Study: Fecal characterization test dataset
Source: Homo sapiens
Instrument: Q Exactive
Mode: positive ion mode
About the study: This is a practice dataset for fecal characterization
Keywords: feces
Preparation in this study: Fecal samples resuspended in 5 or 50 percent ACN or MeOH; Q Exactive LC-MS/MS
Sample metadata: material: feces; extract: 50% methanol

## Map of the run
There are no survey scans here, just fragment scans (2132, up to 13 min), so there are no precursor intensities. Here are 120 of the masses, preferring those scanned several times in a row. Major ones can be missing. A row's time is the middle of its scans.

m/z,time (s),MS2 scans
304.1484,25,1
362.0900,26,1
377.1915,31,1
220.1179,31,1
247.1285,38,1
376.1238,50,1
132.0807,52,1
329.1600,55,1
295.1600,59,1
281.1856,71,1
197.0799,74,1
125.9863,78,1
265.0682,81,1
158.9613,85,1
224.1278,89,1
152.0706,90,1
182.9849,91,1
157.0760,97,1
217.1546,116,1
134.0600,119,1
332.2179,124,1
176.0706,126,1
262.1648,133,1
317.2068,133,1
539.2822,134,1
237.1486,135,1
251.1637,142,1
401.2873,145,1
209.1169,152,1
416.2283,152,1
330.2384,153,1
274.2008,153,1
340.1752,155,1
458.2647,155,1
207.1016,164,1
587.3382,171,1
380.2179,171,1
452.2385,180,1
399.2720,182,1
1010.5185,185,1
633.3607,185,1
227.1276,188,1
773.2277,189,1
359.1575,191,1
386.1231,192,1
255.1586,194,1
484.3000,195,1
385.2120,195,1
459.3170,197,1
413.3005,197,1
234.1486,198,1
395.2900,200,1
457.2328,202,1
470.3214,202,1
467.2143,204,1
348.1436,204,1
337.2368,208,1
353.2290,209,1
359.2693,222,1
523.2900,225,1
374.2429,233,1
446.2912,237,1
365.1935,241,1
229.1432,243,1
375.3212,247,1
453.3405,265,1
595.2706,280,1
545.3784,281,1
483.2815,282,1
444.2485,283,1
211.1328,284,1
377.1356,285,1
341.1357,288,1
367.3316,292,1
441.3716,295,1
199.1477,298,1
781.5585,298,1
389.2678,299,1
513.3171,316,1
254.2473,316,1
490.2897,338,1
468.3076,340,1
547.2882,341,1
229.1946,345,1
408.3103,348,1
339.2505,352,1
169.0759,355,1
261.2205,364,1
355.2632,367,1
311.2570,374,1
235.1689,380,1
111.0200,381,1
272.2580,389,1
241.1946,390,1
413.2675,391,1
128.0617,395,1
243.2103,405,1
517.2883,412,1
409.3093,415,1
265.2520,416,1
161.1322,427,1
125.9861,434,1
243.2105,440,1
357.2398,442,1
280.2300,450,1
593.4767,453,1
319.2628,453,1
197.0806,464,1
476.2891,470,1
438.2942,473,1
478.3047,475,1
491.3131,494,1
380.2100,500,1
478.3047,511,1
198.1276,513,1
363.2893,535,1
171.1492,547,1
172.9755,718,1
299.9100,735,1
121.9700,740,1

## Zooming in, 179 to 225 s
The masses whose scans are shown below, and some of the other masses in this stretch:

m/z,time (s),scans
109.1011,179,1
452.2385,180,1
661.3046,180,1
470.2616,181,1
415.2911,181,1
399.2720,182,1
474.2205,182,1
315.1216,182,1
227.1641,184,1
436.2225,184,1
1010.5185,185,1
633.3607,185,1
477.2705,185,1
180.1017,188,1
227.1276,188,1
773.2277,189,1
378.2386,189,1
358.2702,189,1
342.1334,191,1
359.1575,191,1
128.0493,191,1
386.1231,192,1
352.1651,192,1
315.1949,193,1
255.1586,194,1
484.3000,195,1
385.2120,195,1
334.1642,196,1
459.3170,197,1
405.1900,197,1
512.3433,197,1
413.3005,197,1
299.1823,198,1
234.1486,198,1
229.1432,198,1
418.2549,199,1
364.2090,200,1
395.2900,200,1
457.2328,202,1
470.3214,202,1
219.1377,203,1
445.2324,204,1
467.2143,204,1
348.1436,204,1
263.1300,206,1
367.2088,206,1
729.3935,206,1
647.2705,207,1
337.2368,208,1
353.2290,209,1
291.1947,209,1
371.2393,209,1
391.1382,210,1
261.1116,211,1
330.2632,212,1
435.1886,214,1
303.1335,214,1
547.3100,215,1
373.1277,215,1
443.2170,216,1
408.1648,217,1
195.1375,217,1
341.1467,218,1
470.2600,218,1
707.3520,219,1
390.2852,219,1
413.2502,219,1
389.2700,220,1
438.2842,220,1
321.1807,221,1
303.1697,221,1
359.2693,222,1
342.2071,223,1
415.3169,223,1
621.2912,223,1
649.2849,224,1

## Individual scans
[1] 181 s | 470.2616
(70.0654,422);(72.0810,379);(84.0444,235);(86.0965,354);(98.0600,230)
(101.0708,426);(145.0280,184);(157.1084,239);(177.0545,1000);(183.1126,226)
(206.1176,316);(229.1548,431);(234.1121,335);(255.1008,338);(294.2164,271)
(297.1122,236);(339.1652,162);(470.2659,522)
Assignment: By mass alone: 157.1084 C6H13N4O+, 101.0708 C4H9N2O+, 98.0600 C5H8NO+, 86.0965 C5H12N+, 84.0444 C4H6NO+, 72.0810 C4H10N+, 70.0654 C4H8N+. Commonly read as 86.0965 (leucine or isoleucine immonium), 84.0444 (glutamate or glutamine fragment), 70.0654 (proline immonium), though other structures fit.

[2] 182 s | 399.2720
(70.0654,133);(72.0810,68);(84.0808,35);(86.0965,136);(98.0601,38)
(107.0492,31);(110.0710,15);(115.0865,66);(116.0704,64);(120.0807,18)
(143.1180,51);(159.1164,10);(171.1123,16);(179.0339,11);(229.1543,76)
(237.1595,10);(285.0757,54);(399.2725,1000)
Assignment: By mass alone: 159.1164 C12H15+, 143.1180 C7H15N2O+, 120.0807 C8H10N+, 116.0704 C5H10NO2+, 115.0865 C5H11N2O+, 110.0710 C5H8N3+, 107.0492 C7H7O+, 98.0601 C5H8NO+, 86.0965 C5H12N+, 84.0808 C5H10N+, 72.0810 C4H10N+, 70.0654 C4H8N+. Commonly read as 86.0965 (leucine or isoleucine immonium), 84.0808 (lysine or pipecolate immonium), 70.0654 (proline immonium), though other structures fit.

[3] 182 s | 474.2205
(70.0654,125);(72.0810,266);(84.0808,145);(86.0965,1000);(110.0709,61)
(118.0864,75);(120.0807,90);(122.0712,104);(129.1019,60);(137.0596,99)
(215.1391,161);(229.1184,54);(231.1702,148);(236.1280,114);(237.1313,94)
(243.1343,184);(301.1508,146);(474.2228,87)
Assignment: C22H33N3NaO7+; most likely C22H33N3O7 as [M+Na]+. No structure assigned. This scan alone may not settle the call.
Possible structures for C22H33N3O7 [M+Na]+ (probability):
- CC(C)CC(NC(=O)C(NC(=O)C(C)O)C(C)O)C(=O)NC(Cc1ccccc1)C(=O)O (in silico): 8%
- CCC(C)C(NC(=O)C(NC(=O)C(C)O)C(C)O)C(=O)NC(Cc1ccccc1)C(=O)O (in silico): 3%
- other: 89%
Peak assignments:
- m/z 474.2228 C22H33N3NaO7+ precursor
- m/z 301.1508 C15H22N2NaO3+ (C7H11NO4 lost)
- m/z 243.1343 C11H19N2O4+
- m/z 236.1280 C13H18NO3+
- m/z 231.1702 C11H23N2O3+
- m/z 229.1184 C10H17N2O4+
- m/z 215.1391 C10H19N2O3+
- m/z 137.0596 C8H9O2+
- m/z 129.1019 C6H13N2O+
- m/z 122.0712 C6H8N3+
- m/z 120.0807 C8H10N+
- m/z 118.0864 C5H12NO2+
- m/z 110.0709 C5H8N3+
- m/z 86.0965 C5H12N+
- m/z 84.0808 C5H10N+
- m/z 72.0810 C4H10N+
- m/z 70.0654 C4H8N+

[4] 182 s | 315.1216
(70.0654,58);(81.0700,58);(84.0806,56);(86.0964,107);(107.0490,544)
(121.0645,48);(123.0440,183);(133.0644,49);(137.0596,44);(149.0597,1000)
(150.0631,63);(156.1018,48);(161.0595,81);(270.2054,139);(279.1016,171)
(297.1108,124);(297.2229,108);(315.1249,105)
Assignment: Mass differences fit H2O to 297.1108, 2 H2O to 279.1016. By mass alone: 123.0440 C7H7O2+, 107.0490 C7H7O+, 86.0964 C5H12N+, 84.0806 C5H10N+, 81.0700 C6H9+, 70.0654 C4H8N+.

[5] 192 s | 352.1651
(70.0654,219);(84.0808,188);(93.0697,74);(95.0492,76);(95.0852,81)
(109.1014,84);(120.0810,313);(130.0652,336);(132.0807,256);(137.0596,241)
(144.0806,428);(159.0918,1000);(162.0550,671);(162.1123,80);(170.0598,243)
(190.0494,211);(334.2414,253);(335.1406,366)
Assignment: Ion formula probably C20H22N3O3+. The call may need more than this one scan.
Possible structures for C20H21N3O3 [M+H]+ (probability):
- Trp-Phe, NC(Cc1c[nH]c2ccccc12)C(=O)NC(Cc1ccccc1)C(=O)O: 56%
- other: 44%
Peak assignments:
- m/z 190.0494 C10H8NO3+ (C10H14N2 lost)
- m/z 170.0598 C11H8NO+ (C9H14N2O2 lost)
- m/z 162.0550 C9H8NO2+ (C11H14N2O lost)
- m/z 159.0918 C10H11N2+ (C10H11NO3 lost)
- m/z 144.0806 C10H10N+
- m/z 137.0596 C8H9O2+
- m/z 132.0807 C9H10N+
- m/z 130.0652 C9H8N+
- m/z 120.0810 C8H10N+
- m/z 109.1014 C8H13+
- m/z 95.0852 C7H11+
- m/z 95.0492 C6H7O+
- m/z 93.0697 C7H9+
- m/z 84.0808 C5H10N+
- m/z 70.0654 C4H8N+

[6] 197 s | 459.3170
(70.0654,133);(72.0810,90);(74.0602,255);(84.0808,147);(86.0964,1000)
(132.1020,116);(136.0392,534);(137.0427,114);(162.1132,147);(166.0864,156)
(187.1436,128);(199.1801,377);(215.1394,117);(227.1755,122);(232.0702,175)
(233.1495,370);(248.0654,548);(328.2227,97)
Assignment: C22H43N4O6+; most likely C22H42N4O6 as [M+H]+. No structure assigned.
Peak assignments:
- m/z 328.2227 C16H30N3O4+ (C6H13NO2 lost)
- m/z 233.1495 C10H21N2O4+
- m/z 227.1755 C12H23N2O2+
- m/z 215.1394 C10H19N2O3+
- m/z 199.1801 C11H23N2O+
- m/z 187.1436 C9H19N2O2+
- m/z 166.0864 C9H12NO2+
- m/z 162.1132 C7H16NO3+
- m/z 136.0392 C7H6NO2+
- m/z 132.1020 C6H14NO2+
- m/z 86.0964 C5H12N+
- m/z 84.0808 C5H10N+
- m/z 74.0602 C3H8NO+
- m/z 72.0810 C4H10N+
- m/z 70.0654 C4H8N+

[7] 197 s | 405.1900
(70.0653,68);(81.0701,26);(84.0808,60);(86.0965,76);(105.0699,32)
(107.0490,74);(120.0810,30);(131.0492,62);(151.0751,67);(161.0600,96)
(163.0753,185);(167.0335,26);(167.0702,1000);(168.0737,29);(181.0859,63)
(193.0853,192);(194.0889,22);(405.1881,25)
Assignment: Composition C22H29O7+; not identified further.
Peak assignments:
- m/z 405.1881 C22H29O7+ precursor
- m/z 193.0853 C11H13O3+
- m/z 181.0859 C10H13O3+
- m/z 167.0702 C9H11O3+
- m/z 163.0753 C10H11O2+
- m/z 161.0600 C10H9O2+
- m/z 151.0751 C9H11O2+
- m/z 131.0492 C9H7O+
- m/z 107.0490 C7H7O+

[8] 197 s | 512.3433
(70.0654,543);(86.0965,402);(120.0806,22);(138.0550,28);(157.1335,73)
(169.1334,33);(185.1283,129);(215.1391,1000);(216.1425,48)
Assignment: Composition C25H46N5O6+; not identified further. Likely class: Polypeptides.
Peak assignments:
- m/z 215.1391 C10H19N2O3+
- m/z 185.1283 C9H17N2O2+
- m/z 157.1335 C8H17N2O+
- m/z 86.0965 C5H12N+
- m/z 70.0654 C4H8N+

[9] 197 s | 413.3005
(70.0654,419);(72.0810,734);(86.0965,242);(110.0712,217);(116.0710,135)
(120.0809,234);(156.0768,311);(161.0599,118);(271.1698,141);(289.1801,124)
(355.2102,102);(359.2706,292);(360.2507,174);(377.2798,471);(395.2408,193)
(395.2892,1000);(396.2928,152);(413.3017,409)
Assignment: C22H41N2O5+; most likely C22H40N2O5 as [M+H]+. No structure assigned.
Peak assignments:
- m/z 413.3017 C22H41N2O5+ precursor
- m/z 395.2892 C22H39N2O4+ (H2O lost)
- m/z 377.2798 C22H37N2O3+ (2 H2O lost)
- m/z 359.2706 C22H35N2O2+ (3 H2O lost)
- m/z 161.0599 C10H9O2+
- m/z 120.0809 C8H10N+
- m/z 116.0710 C5H10NO2+
- m/z 86.0965 C5H12N+
- m/z 72.0810 C4H10N+
- m/z 70.0654 C4H8N+

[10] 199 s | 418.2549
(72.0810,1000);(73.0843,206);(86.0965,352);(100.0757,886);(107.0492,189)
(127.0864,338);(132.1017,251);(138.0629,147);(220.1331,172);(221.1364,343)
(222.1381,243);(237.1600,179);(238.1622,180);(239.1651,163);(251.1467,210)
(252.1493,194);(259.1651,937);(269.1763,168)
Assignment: Composition C22H37NNaO5+; not identified further. Another ion of the same compound would help confirm this.
Peak assignments:
- m/z 239.1651 C14H23O3+ (C8H14NNaO2 lost)
- m/z 220.1331 C13H18NO2+ (C9H19NaO3 lost)
- m/z 132.1017 C6H14NO2+
- m/z 107.0492 C7H7O+
- m/z 100.0757 C5H10NO+
- m/z 86.0965 C5H12N+
- m/z 72.0810 C4H10N+

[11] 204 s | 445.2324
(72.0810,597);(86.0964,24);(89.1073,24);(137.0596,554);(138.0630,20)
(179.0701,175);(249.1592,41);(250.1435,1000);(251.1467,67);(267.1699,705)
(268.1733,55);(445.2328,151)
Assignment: [M+H]+ of C24H32N2O6; best candidate, uncertain: JBIR-94, COc1cc(CCC(=O)NCCCCNC(=O)CCc2ccc(O)c(OC)c2)ccc1O.
Possible structures for C24H32N2O6 [M+H]+ (probability):
- JBIR-94, COc1cc(CCC(=O)NCCCCNC(=O)CCc2ccc(O)c(OC)c2)ccc1O: 70%
- other: 30%
Peak assignments:
- m/z 445.2328 C24H33N2O6+ precursor
- m/z 267.1699 C14H23N2O3+ (C10H10O3 lost)
- m/z 250.1435 C14H20NO3+ (C10H13NO3 lost)
- m/z 249.1592 C14H21N2O2+ (C10H12O4 lost)
- m/z 179.0701 C10H11O3+
- m/z 137.0596 C8H9O2+
- m/z 72.0810 C4H10N+

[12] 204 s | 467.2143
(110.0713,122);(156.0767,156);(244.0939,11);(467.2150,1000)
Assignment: Appears at about the same time as scan 11, and the two masses fit one molecule, C24H32N2O6, as [M+H]+ there and [M+Na]+ here. So this ion is probably C24H32N2NaO6+.

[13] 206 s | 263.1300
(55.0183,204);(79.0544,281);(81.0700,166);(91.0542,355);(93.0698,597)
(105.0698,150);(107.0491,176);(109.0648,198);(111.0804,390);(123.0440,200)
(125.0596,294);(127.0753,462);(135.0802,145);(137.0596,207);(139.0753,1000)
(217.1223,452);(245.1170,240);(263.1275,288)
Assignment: By mass alone: 127.0753 C7H11O2+, 111.0804 C7H11O+, 105.0698 C8H9+, 93.0698 C7H9+, 91.0542 C7H7+, 81.0700 C6H9+, 79.0544 C6H7+, 55.0183 C3H3O+. Commonly read as 91.0542 (benzyl or tropylium), though other structures fit.

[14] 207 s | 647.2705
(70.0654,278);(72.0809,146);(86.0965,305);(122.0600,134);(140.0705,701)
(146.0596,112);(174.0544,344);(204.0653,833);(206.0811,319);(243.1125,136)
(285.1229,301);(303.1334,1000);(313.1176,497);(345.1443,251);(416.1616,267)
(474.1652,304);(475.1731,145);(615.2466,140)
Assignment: C34H39N4O9+; most likely C34H38N4O9 as [M+H]+. No structure assigned.
Possible structures for C34H38N4O9 [M+H]+ (probability):
- COC(=O)C1C(=O)c2c([nH]c(Cc3[nH]c(C=O)c(C)c3CCO)c2C)C1c1[nH]c(C=C2NC(=O)C(CO)=C2C)c(C)c1CCC(=O)O (in silico): 15%
- other: 85%
Peak assignments:
- m/z 615.2466 C33H35N4O8+ (CH4O lost)
- m/z 474.1652 C26H24N3O6+ (C8H15NO3 lost)
- m/z 345.1443 C18H21N2O5+
- m/z 313.1176 C17H17N2O4+
- m/z 303.1334 C16H19N2O4+
- m/z 285.1229 C16H17N2O3+
- m/z 243.1125 C14H15N2O2+
- m/z 206.0811 C11H12NO3+
- m/z 204.0653 C11H10NO3+
- m/z 174.0544 C10H8NO2+
- m/z 146.0596 C9H8NO+
- m/z 140.0705 C7H10NO2+
- m/z 122.0600 C7H8NO+
- m/z 86.0965 C5H12N+
- m/z 72.0809 C4H10N+
- m/z 70.0654 C4H8N+

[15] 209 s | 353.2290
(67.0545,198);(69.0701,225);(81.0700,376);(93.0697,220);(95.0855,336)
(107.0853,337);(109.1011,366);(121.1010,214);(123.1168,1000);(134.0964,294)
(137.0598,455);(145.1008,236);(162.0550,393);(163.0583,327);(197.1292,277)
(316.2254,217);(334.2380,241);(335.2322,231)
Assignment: By mass alone: 145.1008 C11H13+, 134.0964 C9H12N+, 123.1168 C9H15+, 121.1010 C9H13+, 109.1011 C8H13+, 107.0853 C8H11+, 95.0855 C7H11+, 93.0697 C7H9+, 81.0700 C6H9+, 69.0701 C5H9+, 67.0545 C5H7+.

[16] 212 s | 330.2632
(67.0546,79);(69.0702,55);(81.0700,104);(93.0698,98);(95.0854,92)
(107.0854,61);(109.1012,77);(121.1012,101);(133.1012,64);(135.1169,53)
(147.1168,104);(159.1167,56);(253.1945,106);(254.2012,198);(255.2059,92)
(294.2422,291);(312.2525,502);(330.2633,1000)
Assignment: C18H36NO4+; most likely C18H35NO4 as [M+H]+. No structure assigned.
Peak assignments:
- m/z 330.2633 C18H36NO4+ precursor
- m/z 312.2525 C18H34NO3+ (H2O lost)
- m/z 294.2422 C18H32NO2+ (2 H2O lost)
- m/z 159.1167 C12H15+
- m/z 147.1168 C11H15+
- m/z 135.1169 C10H15+
- m/z 133.1012 C10H13+
- m/z 121.1012 C9H13+
- m/z 109.1012 C8H13+
- m/z 107.0854 C8H11+
- m/z 95.0854 C7H11+
- m/z 93.0698 C7H9+
- m/z 81.0700 C6H9+
- m/z 69.0702 C5H9+
- m/z 67.0546 C5H7+

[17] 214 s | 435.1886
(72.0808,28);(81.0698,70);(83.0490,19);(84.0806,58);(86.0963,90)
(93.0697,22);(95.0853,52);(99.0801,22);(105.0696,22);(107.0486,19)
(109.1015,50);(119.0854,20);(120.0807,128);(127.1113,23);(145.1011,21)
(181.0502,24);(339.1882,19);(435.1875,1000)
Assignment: C23H28N2NaO5+; most likely C23H28N2O5 as [M+Na]+. No structure assigned. Another ion of the same compound would help confirm this.
Peak assignments:
- m/z 435.1875 C23H28N2NaO5+ precursor
- m/z 181.0502 C9H9O4+
- m/z 145.1011 C11H13+
- m/z 127.1113 C8H15O+
- m/z 120.0807 C8H10N+
- m/z 119.0854 C9H11+
- m/z 109.1015 C8H13+
- m/z 107.0486 C7H7O+
- m/z 105.0696 C8H9+
- m/z 99.0801 C6H11O+
- m/z 95.0853 C7H11+
- m/z 93.0697 C7H9+
- m/z 86.0963 C5H12N+
- m/z 84.0806 C5H10N+
- m/z 83.0490 C5H7O+
- m/z 81.0698 C6H9+
- m/z 72.0808 C4H10N+

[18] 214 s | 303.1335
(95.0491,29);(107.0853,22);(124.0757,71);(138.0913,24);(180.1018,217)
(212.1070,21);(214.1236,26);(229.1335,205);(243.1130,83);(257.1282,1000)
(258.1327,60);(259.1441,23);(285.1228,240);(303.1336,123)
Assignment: C16H19N2O4+; most likely C16H18N2O4 as [M+H]+. No structure assigned.
Possible structures for C16H18N2O4 [M+H]+ (probability):
- C=CC1=C(C)C(=CC2=C(C)C(CCC(=O)O)C(=O)N2)NC1=O: 17%
- other: 83%
Peak assignments:
- m/z 303.1336 C16H19N2O4+ precursor
- m/z 285.1228 C16H17N2O3+ (H2O lost)
- m/z 257.1282 C15H17N2O2+ (CH2O2 lost)
- m/z 243.1130 C14H15N2O2+ (C2H4O2 lost)
- m/z 229.1335 C14H17N2O+ (C2H2O3 lost)
- m/z 180.1018 C10H14NO2+ (C6H5NO2 lost)
- m/z 124.0757 C7H10NO+ (C9H9NO3 lost)

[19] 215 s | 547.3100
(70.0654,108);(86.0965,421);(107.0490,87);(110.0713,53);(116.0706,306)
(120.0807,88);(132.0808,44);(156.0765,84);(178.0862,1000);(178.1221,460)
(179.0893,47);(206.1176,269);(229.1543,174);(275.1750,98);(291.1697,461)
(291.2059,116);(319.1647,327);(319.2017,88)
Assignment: C28H43N4O7+; most likely C28H42N4O7 as [M+H]+. No structure assigned.
Peak assignments:
- m/z 319.2017 C18H27N2O3+
- m/z 319.1647 C17H23N2O4+
- m/z 291.2059 C17H27N2O2+
- m/z 291.1697 C16H23N2O3+
- m/z 275.1750 C16H23N2O2+
- m/z 229.1543 C11H21N2O3+
- m/z 206.1176 C12H16NO2+
- m/z 178.1221 C11H16NO+
- m/z 178.0862 C10H12NO2+
- m/z 156.0765 C6H10N3O2+
- m/z 132.0808 C9H10N+
- m/z 120.0807 C8H10N+
- m/z 116.0706 C5H10NO2+
- m/z 110.0713 C5H8N3+
- m/z 107.0490 C7H7O+
- m/z 86.0965 C5H12N+
- m/z 70.0654 C4H8N+

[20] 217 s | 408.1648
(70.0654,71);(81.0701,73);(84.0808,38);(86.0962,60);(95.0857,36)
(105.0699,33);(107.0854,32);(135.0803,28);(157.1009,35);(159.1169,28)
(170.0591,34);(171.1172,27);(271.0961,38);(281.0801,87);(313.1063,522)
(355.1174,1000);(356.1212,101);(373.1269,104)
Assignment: C20H26NO8+; most likely C20H22O8 as [M+NH4]+. No structure assigned.
Possible structures for C20H22O8 [M+NH4]+ (probability):
- COc1cc(CCC(=O)O)cc(-c2cc(CCC(=O)O)cc(OC)c2O)c1O: 43%
- COc1ccc(-c2c(C(=O)O)cc(OC)c(OC)c2OC)c(CCC(=O)O)c1: 5%
- other: 52%
Peak assignments:
- m/z 373.1269 C20H21O7+ (H2O + NH3 lost)
- m/z 355.1174 C20H19O6+ (2 H2O + NH3 lost)
- m/z 313.1063 C18H17O5+
- m/z 281.0801 C17H13O4+
- m/z 81.0701 C6H9+

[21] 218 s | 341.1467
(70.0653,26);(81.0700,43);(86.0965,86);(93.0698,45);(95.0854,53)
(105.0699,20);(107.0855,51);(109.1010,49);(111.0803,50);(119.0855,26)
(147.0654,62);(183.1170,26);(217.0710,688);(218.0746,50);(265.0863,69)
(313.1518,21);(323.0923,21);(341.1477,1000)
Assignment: Ion formula probably C17H22N2NaO4+.
Peak assignments:
- m/z 341.1477 C17H22N2NaO4+ precursor
- m/z 217.0710 C10H12NNaO3+•
- m/z 147.0654 C6H11O4+ (C11H11N2Na lost)
- m/z 111.0803 C7H11O+
- m/z 109.1010 C8H13+
- m/z 107.0855 C8H11+
- m/z 95.0854 C7H11+
- m/z 93.0698 C7H9+
- m/z 86.0965 C5H12N+
- m/z 81.0700 C6H9+

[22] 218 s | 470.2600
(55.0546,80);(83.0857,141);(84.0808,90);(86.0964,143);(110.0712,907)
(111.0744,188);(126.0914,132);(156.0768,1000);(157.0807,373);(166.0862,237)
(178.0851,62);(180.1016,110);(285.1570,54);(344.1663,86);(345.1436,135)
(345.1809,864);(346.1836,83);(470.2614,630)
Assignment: By mass alone: 156.0768 C6H10N3O2+, 126.0914 C7H12NO+, 110.0712 C5H8N3+, 86.0964 C5H12N+, 84.0808 C5H10N+, 83.0857 C6H11+, 55.0546 C4H7+. Commonly read as 110.0712 (histidine immonium), though other structures fit.

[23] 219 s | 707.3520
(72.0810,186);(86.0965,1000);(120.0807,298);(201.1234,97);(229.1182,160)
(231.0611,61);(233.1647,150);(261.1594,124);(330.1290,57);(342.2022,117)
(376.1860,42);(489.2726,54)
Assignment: By mass alone: 120.0807 C8H10N+, 86.0965 C5H12N+, 72.0810 C4H10N+. Commonly read as 120.0807 (phenylalanine immonium), 86.0965 (leucine or isoleucine immonium), though other structures fit.

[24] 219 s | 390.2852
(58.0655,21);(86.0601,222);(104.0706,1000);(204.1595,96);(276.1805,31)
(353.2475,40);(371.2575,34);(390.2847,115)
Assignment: Formula candidates: C20H40NO6+, score 0.48. By mass alone: 104.0706 C4H10NO2+, 86.0601 C4H8NO+.

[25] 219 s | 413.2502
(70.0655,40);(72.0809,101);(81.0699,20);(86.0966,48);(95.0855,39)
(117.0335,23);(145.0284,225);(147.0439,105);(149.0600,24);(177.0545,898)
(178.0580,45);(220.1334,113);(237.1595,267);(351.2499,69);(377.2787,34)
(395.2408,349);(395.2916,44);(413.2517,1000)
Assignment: Mass differences fit H2O to 395.2408. By mass alone: 86.0966 C5H12N+, 72.0809 C4H10N+.

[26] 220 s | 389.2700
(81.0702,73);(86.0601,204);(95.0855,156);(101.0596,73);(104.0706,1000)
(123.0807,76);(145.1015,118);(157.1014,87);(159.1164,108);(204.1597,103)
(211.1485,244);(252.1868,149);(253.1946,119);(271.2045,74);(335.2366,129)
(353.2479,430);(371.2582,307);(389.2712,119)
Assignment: Ion formula probably C24H37O4+.
Peak assignments:
- m/z 389.2712 C24H37O4+ precursor
- m/z 371.2582 C24H35O3+ (H2O lost)
- m/z 353.2479 C24H33O2+ (2 H2O lost)
- m/z 335.2366 C24H31O+ (3 H2O lost)
- m/z 271.2045 C19H27O+ (C5H10O3 lost)
- m/z 253.1946 C19H25+ (C5H12O4 lost)
- m/z 252.1868 C19H24+•
- m/z 211.1485 C16H19+ (C8H18O4 lost)
- m/z 159.1164 C12H15+
- m/z 157.1014 C12H13+
- m/z 145.1015 C11H13+
- m/z 123.0807 C8H11O+
- m/z 101.0596 C5H9O2+
- m/z 95.0855 C7H11+
- m/z 81.0702 C6H9+

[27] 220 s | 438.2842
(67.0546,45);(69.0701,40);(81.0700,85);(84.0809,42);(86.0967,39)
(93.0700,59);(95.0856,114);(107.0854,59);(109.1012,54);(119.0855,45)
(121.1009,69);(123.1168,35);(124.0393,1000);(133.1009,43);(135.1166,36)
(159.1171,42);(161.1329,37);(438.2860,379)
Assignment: Ion formula probably C24H40NO6+. The call may need more than this one scan.
Peak assignments:
- m/z 438.2860 C24H40NO6+ precursor
- m/z 159.1171 C12H15+
- m/z 133.1009 C10H13+
- m/z 121.1009 C9H13+
- m/z 119.0855 C9H11+
- m/z 109.1012 C8H13+
- m/z 107.0854 C8H11+
- m/z 95.0856 C7H11+
- m/z 93.0700 C7H9+
- m/z 81.0700 C6H9+
- m/z 69.0701 C5H9+
- m/z 67.0546 C5H7+

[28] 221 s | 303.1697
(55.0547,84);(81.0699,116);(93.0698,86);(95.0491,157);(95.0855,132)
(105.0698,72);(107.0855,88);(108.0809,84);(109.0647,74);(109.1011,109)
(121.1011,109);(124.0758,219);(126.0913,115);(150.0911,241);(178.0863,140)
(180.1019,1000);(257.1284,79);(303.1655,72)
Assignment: C17H23N2O3+; most likely C17H22N2O3 as [M+H]+. No structure assigned.
Peak assignments:
- m/z 257.1284 C15H17N2O2+ (C2H6O lost)
- m/z 180.1019 C10H14NO2+ (C7H9NO lost)
- m/z 178.0863 C10H12NO2+ (C7H11NO lost)
- m/z 150.0911 C9H12NO+ (C8H11NO2 lost)
- m/z 126.0913 C7H12NO+ (C10H11NO2 lost)
- m/z 124.0758 C7H10NO+ (C10H13NO2 lost)
- m/z 121.1011 C9H13+ (C8H10N2O3 lost)
- m/z 109.1011 C8H13+ (C9H10N2O3 lost)
- m/z 109.0647 C7H9O+ (C10H14N2O2 lost)
- m/z 108.0809 C7H10N+ (C10H13NO3 lost)
- m/z 107.0855 C8H11+ (C9H12N2O3 lost)
- m/z 105.0698 C8H9+ (C9H14N2O3 lost)
- m/z 95.0855 C7H11+
- m/z 95.0491 C6H7O+
- m/z 93.0698 C7H9+
- m/z 81.0699 C6H9+
- m/z 55.0547 C4H7+

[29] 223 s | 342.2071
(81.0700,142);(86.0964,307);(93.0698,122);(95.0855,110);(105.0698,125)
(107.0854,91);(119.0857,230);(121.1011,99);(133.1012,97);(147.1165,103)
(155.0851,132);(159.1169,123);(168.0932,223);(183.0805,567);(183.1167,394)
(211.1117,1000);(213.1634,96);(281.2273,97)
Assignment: Ion formula probably C21H28NO3+.
Peak assignments:
- m/z 213.1634 C16H21+ (C5H7NO3 lost)
- m/z 211.1117 C15H15O+ (C6H13NO2 lost)
- m/z 183.1167 C14H15+ (C7H13NO3 lost)
- m/z 183.0805 C13H11O+ (C8H17NO2 lost)
- m/z 168.0932 C13H12+•
- m/z 159.1169 C12H15+ (C9H13NO3 lost)
- m/z 155.0851 C12H11+ (C9H17NO3 lost)
- m/z 147.1165 C11H15+ (C10H13NO3 lost)
- m/z 133.1012 C10H13+
- m/z 121.1011 C9H13+
- m/z 119.0857 C9H11+
- m/z 107.0854 C8H11+
- m/z 105.0698 C8H9+
- m/z 95.0855 C7H11+
- m/z 93.0698 C7H9+
- m/z 86.0964 C5H12N+
- m/z 81.0700 C6H9+

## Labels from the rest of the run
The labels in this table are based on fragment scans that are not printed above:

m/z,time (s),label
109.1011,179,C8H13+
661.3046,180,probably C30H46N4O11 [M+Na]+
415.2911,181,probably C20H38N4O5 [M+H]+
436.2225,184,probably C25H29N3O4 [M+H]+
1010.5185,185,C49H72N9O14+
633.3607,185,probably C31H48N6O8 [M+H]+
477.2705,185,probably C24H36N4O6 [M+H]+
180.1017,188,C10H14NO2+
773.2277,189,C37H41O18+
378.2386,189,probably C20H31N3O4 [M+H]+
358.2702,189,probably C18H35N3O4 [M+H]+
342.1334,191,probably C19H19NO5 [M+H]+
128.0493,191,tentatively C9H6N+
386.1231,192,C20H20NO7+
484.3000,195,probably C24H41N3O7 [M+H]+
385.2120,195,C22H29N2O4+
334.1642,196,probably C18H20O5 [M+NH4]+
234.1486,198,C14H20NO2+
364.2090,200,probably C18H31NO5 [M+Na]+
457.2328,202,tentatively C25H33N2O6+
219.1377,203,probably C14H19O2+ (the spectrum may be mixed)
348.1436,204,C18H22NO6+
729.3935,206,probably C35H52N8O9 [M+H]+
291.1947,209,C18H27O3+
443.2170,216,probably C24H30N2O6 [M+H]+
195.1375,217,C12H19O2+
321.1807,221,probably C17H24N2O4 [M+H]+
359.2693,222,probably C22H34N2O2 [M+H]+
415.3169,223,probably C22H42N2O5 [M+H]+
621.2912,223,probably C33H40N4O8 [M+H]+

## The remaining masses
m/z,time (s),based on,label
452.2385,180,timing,probably [M+H]+ of the molecule that gives 474.2205 (C22H33N3O7)
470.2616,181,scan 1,unknown
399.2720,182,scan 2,unknown
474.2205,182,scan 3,probably C22H33N3O7 [M+Na]+
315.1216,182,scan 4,unknown
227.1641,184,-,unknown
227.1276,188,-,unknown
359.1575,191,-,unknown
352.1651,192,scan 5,tentatively C20H22N3O3+
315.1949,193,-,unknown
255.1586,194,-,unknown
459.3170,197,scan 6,probably C22H42N4O6 [M+H]+
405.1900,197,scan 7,C22H29O7+
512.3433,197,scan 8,C25H46N5O6+
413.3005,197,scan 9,probably C22H40N2O5 [M+H]+
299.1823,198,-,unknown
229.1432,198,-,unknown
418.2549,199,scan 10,probably C22H37NNaO5+
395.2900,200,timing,probably [M+H-H2O]+ of the molecule that gives 413.3005 (C22H40N2O5)
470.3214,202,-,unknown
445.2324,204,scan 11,"tentatively JBIR-94, C24H32N2O6 [M+H]+"
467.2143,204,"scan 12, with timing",probably [M+Na]+ of the molecule that gives 445.2324 (tentatively JBIR-94)
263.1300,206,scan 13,unknown
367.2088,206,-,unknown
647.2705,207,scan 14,probably C34H38N4O9 [M+H]+
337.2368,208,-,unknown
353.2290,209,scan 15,unknown
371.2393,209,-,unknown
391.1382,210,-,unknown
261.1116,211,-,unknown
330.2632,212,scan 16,probably C18H35NO4 [M+H]+
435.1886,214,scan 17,probably C23H28N2O5 [M+Na]+
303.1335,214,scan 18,probably C16H18N2O4 [M+H]+
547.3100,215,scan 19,probably C28H42N4O7 [M+H]+
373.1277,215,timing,probably [M+H-H2O]+ of the molecule that gives 408.1648 (C20H22O8)
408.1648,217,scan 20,probably C20H22O8 [M+NH4]+
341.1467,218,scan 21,tentatively C17H22N2NaO4+
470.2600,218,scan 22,unknown
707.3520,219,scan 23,unknown
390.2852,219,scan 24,unknown
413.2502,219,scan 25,unknown
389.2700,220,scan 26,tentatively C24H37O4+
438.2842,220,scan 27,tentatively C24H40NO6+
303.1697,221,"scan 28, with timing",probably [M+H-H2O]+ of the molecule that gives 321.1807 (C17H24N2O4)
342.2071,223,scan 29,tentatively C21H28NO3+
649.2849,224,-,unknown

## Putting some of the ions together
- At 182 s, 2 masses probably come from one molecule, C22H33N3O7: 474.2205 [M+Na]+ and 452.2385 [M+H]+.
- At 197 s, 2 masses probably come from one molecule, C22H40N2O5: 413.3005 [M+H]+ and 395.2900 [M+H-H2O]+.
- At 204 s, 2 masses probably come from one molecule, tentatively JBIR-94 (C24H32N2O6): 445.2324 [M+H]+ and 467.2143 [M+Na]+.
- At 217 s, 2 masses probably come from one molecule, C20H22O8: 408.1648 [M+NH4]+ and 373.1277 [M+H-H2O]+.
- At 221 s, 2 masses probably come from one molecule, C17H24N2O4: 321.1807 [M+H]+ and 303.1697 [M+H-H2O]+.